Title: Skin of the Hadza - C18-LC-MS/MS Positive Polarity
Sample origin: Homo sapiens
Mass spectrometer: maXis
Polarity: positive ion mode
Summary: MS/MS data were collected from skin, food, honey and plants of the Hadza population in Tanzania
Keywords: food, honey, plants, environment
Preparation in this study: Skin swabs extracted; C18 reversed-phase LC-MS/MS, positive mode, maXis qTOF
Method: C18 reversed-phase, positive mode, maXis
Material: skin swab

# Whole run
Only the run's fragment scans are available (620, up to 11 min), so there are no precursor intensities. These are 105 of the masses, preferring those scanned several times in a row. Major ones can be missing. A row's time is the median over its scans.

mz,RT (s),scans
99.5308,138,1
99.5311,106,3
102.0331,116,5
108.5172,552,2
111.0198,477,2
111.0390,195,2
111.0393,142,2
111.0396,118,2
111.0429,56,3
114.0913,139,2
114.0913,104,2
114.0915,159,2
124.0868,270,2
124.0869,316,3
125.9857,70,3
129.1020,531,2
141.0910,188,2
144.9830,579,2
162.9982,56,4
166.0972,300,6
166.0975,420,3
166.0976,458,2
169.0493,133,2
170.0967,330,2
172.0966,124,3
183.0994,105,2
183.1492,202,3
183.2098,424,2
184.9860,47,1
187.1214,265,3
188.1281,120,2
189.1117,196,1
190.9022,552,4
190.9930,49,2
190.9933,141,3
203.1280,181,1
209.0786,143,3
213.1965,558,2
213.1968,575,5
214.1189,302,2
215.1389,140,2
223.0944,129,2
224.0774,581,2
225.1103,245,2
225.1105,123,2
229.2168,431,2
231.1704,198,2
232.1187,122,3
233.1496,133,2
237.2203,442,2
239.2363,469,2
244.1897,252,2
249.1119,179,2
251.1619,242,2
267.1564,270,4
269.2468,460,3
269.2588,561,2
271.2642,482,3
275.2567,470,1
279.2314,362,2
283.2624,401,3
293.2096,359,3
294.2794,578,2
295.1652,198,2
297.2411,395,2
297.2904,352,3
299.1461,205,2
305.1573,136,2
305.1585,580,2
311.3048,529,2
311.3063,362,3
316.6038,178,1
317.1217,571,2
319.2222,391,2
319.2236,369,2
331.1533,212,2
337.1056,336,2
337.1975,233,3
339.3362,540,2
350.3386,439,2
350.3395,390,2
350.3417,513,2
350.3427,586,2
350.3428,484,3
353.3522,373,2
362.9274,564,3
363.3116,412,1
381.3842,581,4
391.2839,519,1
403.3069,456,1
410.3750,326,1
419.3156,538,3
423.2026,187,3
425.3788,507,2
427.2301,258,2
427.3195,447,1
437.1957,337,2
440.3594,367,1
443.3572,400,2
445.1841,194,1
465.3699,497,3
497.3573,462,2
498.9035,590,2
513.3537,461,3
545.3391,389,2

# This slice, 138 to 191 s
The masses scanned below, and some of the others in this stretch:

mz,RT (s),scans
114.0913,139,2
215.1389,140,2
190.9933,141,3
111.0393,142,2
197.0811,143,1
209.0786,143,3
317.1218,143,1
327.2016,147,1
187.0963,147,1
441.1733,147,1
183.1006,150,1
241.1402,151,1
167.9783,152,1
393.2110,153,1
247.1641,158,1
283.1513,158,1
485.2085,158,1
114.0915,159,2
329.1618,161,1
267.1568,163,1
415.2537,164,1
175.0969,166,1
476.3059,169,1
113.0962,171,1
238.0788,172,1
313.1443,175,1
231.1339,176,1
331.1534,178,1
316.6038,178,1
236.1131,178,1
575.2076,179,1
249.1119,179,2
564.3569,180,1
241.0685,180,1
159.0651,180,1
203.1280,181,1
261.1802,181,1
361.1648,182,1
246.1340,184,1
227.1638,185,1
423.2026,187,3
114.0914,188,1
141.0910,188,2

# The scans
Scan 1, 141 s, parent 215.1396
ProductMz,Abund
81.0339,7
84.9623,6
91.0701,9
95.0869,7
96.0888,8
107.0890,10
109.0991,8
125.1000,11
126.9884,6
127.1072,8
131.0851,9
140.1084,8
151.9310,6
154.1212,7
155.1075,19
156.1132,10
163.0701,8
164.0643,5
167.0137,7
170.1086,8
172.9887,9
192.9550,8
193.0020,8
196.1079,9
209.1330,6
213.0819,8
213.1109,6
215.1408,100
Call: Ion formula probably C10H19N2O3+. The call may need more than this one scan.

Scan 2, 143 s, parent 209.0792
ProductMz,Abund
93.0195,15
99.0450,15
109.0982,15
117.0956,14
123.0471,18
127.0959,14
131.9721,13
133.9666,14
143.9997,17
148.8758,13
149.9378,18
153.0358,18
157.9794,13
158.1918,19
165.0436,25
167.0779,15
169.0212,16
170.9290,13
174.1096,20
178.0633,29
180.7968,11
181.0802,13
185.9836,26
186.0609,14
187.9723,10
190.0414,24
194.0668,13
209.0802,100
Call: Ion formula probably C9H14NaO4+. Another ion of the same compound would help confirm this. Some main peaks are unassigned, so the spectrum may be mixed.

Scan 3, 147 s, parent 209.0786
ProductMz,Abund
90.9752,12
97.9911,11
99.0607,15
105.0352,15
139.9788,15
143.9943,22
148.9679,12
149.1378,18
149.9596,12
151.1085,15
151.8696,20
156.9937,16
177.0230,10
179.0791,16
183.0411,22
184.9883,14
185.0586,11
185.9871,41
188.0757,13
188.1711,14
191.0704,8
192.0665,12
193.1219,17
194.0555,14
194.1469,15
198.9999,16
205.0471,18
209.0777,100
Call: Ion formula probably C9H14NaO4+. Another ion of the same compound would help confirm this. Some main peaks are unassigned, so the spectrum may be mixed.

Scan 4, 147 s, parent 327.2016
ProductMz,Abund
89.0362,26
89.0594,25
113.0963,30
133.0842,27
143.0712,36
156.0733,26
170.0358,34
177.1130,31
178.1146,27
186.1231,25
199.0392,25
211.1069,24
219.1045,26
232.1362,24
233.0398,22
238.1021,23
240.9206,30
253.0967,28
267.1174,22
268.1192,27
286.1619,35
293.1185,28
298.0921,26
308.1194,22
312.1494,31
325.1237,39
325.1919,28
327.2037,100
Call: Ion formula probably C14H31O8+. This scan alone may not settle the call. Some main peaks are unassigned, so the spectrum may be mixed.

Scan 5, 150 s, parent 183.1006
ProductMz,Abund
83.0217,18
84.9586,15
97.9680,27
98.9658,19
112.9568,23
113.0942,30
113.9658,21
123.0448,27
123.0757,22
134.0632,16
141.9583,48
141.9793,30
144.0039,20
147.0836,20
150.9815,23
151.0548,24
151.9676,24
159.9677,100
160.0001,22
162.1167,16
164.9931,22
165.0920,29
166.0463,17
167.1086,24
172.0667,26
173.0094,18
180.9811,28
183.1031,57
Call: Ion formula probably C10H15O3+. The call may need more than this one scan. Some main peaks are unassigned, so the spectrum may be mixed.

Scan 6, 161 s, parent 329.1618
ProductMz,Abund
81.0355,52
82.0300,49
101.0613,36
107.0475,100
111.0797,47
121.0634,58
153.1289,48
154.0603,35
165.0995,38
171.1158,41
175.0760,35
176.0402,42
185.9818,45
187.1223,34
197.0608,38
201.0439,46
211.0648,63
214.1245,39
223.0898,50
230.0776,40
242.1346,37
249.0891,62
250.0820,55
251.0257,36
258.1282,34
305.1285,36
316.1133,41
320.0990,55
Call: Ion formula probably C16H25O7+. The call may need more than this one scan. Some main peaks are unassigned, so the spectrum may be mixed.

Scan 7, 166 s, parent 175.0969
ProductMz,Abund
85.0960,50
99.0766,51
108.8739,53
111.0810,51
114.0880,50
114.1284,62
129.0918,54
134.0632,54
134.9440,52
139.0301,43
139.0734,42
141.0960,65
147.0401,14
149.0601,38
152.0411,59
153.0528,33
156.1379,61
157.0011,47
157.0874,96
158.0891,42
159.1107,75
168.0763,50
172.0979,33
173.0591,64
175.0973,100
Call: Ion formula probably C8H15O4+. Some main peaks are unassigned, so the spectrum may be mixed.

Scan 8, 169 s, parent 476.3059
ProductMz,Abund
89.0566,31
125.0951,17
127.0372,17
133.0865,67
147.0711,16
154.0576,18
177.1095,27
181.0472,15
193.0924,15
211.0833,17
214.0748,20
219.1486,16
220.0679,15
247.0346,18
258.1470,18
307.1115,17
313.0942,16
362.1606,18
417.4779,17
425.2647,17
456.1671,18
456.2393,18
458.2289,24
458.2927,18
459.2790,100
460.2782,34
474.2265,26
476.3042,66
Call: Ion formula probably C20H46NO11+. Some main peaks are unassigned, so the spectrum may be mixed.

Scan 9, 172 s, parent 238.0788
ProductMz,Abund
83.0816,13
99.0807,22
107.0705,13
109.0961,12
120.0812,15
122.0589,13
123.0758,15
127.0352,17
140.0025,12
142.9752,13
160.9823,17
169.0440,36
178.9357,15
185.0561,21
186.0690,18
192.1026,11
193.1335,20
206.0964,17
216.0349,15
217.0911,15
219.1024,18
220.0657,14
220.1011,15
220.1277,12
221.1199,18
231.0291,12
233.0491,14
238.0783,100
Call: Small ions: 107.0705 C4H11O3+.

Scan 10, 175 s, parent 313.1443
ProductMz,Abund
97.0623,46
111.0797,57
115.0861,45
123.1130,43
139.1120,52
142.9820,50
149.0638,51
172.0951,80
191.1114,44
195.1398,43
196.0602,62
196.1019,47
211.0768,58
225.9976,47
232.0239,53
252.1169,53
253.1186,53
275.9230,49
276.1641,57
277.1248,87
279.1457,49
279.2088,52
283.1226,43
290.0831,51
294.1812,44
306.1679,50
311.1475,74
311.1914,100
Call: Ion formula probably C19H21O4+. Some main peaks are unassigned, so the spectrum may be mixed.

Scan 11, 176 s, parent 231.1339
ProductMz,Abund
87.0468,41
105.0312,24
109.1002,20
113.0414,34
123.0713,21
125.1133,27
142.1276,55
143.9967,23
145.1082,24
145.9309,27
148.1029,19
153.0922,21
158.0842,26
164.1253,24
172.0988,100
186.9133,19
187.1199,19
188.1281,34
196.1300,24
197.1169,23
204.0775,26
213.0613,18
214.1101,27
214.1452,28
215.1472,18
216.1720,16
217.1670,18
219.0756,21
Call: Mass differences fit HNCO to 188.1281.

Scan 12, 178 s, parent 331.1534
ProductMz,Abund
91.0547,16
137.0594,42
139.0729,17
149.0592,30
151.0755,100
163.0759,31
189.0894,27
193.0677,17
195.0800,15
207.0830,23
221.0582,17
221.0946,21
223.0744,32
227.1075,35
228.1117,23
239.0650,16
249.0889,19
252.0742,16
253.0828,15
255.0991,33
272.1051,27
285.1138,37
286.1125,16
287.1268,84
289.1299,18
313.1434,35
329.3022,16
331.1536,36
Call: Ion C19H23O5+, likely [M+H]+ of C19H22O5; structure open.

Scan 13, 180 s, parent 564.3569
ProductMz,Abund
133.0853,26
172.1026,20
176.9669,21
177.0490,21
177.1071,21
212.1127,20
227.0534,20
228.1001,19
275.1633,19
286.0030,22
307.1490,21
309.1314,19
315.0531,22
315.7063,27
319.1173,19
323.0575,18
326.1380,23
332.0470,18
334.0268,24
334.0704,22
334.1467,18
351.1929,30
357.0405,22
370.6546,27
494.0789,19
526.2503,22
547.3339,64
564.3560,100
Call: Ion formula probably C24H54NO13+. This scan alone may not settle the call. Some main peaks are unassigned, so the spectrum may be mixed.

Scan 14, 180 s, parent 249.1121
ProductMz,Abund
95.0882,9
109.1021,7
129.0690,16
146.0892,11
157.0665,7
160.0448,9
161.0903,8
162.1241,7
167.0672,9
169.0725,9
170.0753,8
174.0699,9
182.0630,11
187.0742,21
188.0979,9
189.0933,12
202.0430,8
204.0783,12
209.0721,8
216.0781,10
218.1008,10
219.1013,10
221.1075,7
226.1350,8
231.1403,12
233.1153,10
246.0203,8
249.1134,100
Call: Ion formula probably C14H17O4+.

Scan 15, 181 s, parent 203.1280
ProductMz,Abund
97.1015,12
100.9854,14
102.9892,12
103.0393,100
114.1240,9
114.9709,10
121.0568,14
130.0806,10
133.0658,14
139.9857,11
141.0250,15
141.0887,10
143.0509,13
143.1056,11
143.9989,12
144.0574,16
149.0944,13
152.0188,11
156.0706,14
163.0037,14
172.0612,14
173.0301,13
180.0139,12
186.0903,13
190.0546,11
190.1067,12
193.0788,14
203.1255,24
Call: Ion formula probably C10H19O4+. Some main peaks are unassigned, so the spectrum may be mixed.

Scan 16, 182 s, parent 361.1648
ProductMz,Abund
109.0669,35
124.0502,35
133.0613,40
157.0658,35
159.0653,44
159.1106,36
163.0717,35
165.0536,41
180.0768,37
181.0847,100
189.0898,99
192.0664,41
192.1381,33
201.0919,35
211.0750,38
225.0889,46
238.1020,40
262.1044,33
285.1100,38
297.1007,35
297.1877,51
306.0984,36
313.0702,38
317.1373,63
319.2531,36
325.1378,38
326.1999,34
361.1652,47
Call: Ion formula probably C20H25O6+. This scan alone may not settle the call. Some main peaks are unassigned, so the spectrum may be mixed.

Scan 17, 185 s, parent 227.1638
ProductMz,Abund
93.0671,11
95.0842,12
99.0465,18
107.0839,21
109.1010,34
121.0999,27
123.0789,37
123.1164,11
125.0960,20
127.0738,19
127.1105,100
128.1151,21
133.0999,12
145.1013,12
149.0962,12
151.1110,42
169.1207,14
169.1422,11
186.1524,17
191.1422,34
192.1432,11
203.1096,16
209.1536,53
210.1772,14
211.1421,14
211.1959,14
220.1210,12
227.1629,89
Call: Ion formula probably C13H23O3+.

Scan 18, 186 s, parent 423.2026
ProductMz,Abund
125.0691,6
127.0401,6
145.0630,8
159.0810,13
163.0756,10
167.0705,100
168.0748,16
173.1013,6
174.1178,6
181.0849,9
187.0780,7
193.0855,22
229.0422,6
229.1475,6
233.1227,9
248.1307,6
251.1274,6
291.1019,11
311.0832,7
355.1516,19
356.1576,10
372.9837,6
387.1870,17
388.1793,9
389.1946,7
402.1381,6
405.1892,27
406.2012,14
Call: Ion C22H31O8+, likely [M+H]+ of C22H30O8; structure open.
Assigned peaks: 127.0401 = C6H7O3+; 159.0810 = C11H11O+; 163.0756 = C10H11O2+; 167.0705 = C9H11O3+; 181.0849 = C10H13O3+; 193.0855 = C11H13O3+; 251.1274 = C14H19O4+ (C8H12O4 lost); 291.1019 = C19H15O3+; 405.1892 = C22H29O7+ (H2O lost)
Structure candidates for C22H30O8 [M+H]+, most likely first: 5,5'-Dimethoxysecoisolariciresinol, COc1cc(CC(CO)C(CO)Cc2cc(OC)c(O)c(OC)c2)cc(OC)c1O: 0.38; something else: 0.62

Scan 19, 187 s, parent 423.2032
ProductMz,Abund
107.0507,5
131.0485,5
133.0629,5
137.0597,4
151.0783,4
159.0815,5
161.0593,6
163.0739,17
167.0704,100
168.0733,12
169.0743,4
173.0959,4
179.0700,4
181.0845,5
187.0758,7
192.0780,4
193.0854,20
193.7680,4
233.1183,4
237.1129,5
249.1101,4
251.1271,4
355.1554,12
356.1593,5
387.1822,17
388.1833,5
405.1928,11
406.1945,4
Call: Tentatively 5,5'-Dimethoxysecoisolariciresinol, COc1cc(CC(CO)C(CO)Cc2cc(OC)c(O)c(OC)c2)cc(OC)c1O (C22H30O8, [M+H]+).
Assigned peaks: 107.0507 = C7H7O+; 131.0485 = C9H7O+; 159.0815 = C11H11O+; 161.0593 = C10H9O2+; 167.0704 = C9H11O3+; 173.0959 = C12H13O+; 179.0700 = C10H11O3+; 187.0758 = C12H11O2+; 193.0854 = C11H13O3+; 233.1183 = C14H17O3+ (C8H14O5 lost); 237.1129 = C13H17O4+ (C9H14O4 lost); 251.1271 = C14H19O4+ (C8H12O4 lost); 355.1554 = C21H23O5+; 387.1822 = C22H27O6+ (2 H2O lost); 405.1928 = C22H29O7+ (H2O lost)
Structure candidates for C22H30O8 [M+H]+, most likely first: 5,5'-Dimethoxysecoisolariciresinol, COc1cc(CC(CO)C(CO)Cc2cc(OC)c(O)c(OC)c2)cc(OC)c1O: 0.56; something else: 0.44

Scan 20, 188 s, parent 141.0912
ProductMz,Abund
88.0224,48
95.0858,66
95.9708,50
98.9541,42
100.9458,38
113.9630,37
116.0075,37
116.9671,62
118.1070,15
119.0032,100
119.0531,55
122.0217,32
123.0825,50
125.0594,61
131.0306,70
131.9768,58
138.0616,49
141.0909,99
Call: Ion formula probably C8H13O2+.

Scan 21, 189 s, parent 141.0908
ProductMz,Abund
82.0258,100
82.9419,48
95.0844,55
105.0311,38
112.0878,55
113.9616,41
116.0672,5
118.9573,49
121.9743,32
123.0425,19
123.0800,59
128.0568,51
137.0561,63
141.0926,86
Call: Mass differences fit H2O to 123.0800, CH2O2 to 95.0844.

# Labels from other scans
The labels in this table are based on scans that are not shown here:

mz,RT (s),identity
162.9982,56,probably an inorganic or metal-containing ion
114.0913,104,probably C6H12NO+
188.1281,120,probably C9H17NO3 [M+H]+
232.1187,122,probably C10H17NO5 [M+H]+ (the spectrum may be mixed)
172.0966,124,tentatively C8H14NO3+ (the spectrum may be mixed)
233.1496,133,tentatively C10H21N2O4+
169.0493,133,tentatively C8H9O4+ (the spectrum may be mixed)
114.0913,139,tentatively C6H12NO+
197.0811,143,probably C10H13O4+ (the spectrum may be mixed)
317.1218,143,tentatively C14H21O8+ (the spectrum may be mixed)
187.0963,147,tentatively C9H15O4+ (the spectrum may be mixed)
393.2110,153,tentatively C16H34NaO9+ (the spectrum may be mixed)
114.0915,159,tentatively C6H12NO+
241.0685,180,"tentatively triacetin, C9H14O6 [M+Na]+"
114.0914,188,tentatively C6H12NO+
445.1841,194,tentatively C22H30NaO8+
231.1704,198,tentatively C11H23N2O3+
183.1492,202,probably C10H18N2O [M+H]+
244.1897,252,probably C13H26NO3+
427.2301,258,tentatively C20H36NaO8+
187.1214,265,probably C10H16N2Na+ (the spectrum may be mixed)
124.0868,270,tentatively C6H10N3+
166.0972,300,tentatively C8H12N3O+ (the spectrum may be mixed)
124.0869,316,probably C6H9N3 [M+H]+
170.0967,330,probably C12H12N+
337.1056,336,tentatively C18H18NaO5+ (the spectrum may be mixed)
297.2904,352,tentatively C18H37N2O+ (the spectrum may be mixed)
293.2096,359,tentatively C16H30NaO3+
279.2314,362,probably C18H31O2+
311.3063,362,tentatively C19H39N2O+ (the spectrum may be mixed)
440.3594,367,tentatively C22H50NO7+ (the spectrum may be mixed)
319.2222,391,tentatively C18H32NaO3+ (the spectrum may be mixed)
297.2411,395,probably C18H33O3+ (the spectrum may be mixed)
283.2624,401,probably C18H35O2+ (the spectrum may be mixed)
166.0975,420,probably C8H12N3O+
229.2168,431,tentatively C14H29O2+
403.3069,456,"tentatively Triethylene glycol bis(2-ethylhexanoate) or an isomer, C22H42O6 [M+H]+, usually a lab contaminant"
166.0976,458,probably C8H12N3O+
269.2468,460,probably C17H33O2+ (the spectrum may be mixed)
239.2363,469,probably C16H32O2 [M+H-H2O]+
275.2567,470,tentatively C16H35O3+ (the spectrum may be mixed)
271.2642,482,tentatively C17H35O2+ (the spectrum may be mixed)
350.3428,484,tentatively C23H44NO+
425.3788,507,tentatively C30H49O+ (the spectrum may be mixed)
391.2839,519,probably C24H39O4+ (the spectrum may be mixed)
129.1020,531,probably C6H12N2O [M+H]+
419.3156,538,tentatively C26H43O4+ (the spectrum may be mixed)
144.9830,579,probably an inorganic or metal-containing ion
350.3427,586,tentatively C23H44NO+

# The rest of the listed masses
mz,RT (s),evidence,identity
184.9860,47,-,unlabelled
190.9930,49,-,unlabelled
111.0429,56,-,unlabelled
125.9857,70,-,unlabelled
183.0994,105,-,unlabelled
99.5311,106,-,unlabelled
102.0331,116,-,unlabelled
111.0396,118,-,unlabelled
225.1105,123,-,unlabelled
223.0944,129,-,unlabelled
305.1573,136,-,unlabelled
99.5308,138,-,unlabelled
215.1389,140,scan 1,tentatively C10H19N2O3+
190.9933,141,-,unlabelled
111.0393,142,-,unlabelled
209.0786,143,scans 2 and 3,tentatively C9H14NaO4+ (the spectrum may be mixed)
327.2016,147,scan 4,tentatively C14H31O8+ (the spectrum may be mixed)
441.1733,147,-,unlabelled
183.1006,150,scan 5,tentatively C10H15O3+ (the spectrum may be mixed)
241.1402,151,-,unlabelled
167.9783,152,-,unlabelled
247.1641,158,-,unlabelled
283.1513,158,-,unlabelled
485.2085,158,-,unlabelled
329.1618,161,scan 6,tentatively C16H25O7+ (the spectrum may be mixed)
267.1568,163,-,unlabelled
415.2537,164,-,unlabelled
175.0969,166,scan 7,tentatively C8H15O4+ (the spectrum may be mixed)
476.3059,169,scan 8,tentatively C20H46NO11+ (the spectrum may be mixed)
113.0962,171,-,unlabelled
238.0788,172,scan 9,unlabelled
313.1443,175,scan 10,tentatively C19H21O4+ (the spectrum may be mixed)
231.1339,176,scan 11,unlabelled
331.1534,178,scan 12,probably C19H22O5 [M+H]+
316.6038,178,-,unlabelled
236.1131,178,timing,probably [M+NH4]+ of the molecule that gives 241.0685 (tentatively triacetin)
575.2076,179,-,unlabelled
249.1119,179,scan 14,tentatively C14H17O4+
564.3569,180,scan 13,tentatively C24H54NO13+ (the spectrum may be mixed)
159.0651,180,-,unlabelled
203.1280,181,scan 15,tentatively C10H19O4+ (the spectrum may be mixed)
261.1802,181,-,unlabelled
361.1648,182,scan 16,tentatively C20H25O6+ (the spectrum may be mixed)
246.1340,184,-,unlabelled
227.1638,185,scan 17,tentatively C13H23O3+
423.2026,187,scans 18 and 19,"tentatively 5,5'-Dimethoxysecoisolariciresinol, C22H30O8 [M+H]+"
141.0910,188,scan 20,tentatively C8H13O2+
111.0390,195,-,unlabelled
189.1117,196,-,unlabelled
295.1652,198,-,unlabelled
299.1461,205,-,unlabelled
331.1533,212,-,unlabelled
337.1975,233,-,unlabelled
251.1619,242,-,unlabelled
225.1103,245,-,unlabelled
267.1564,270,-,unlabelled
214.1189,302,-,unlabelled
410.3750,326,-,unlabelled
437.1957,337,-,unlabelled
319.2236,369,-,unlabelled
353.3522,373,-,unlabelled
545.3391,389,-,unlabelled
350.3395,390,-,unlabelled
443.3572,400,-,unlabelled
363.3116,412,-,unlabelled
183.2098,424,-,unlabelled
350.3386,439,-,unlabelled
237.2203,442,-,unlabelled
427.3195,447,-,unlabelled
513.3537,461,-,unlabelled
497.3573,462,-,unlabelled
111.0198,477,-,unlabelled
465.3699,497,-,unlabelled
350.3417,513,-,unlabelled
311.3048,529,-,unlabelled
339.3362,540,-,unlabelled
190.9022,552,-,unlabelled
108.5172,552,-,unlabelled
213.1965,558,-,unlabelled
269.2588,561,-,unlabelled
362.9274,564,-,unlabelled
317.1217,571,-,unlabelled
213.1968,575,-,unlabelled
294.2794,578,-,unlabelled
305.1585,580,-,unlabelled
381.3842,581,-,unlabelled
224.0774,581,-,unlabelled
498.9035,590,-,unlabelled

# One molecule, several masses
- At 180 s, 2 masses probably come from one molecule, tentatively triacetin (C9H14O6): 241.0685 [M+Na]+ and 236.1131 [M+NH4]+.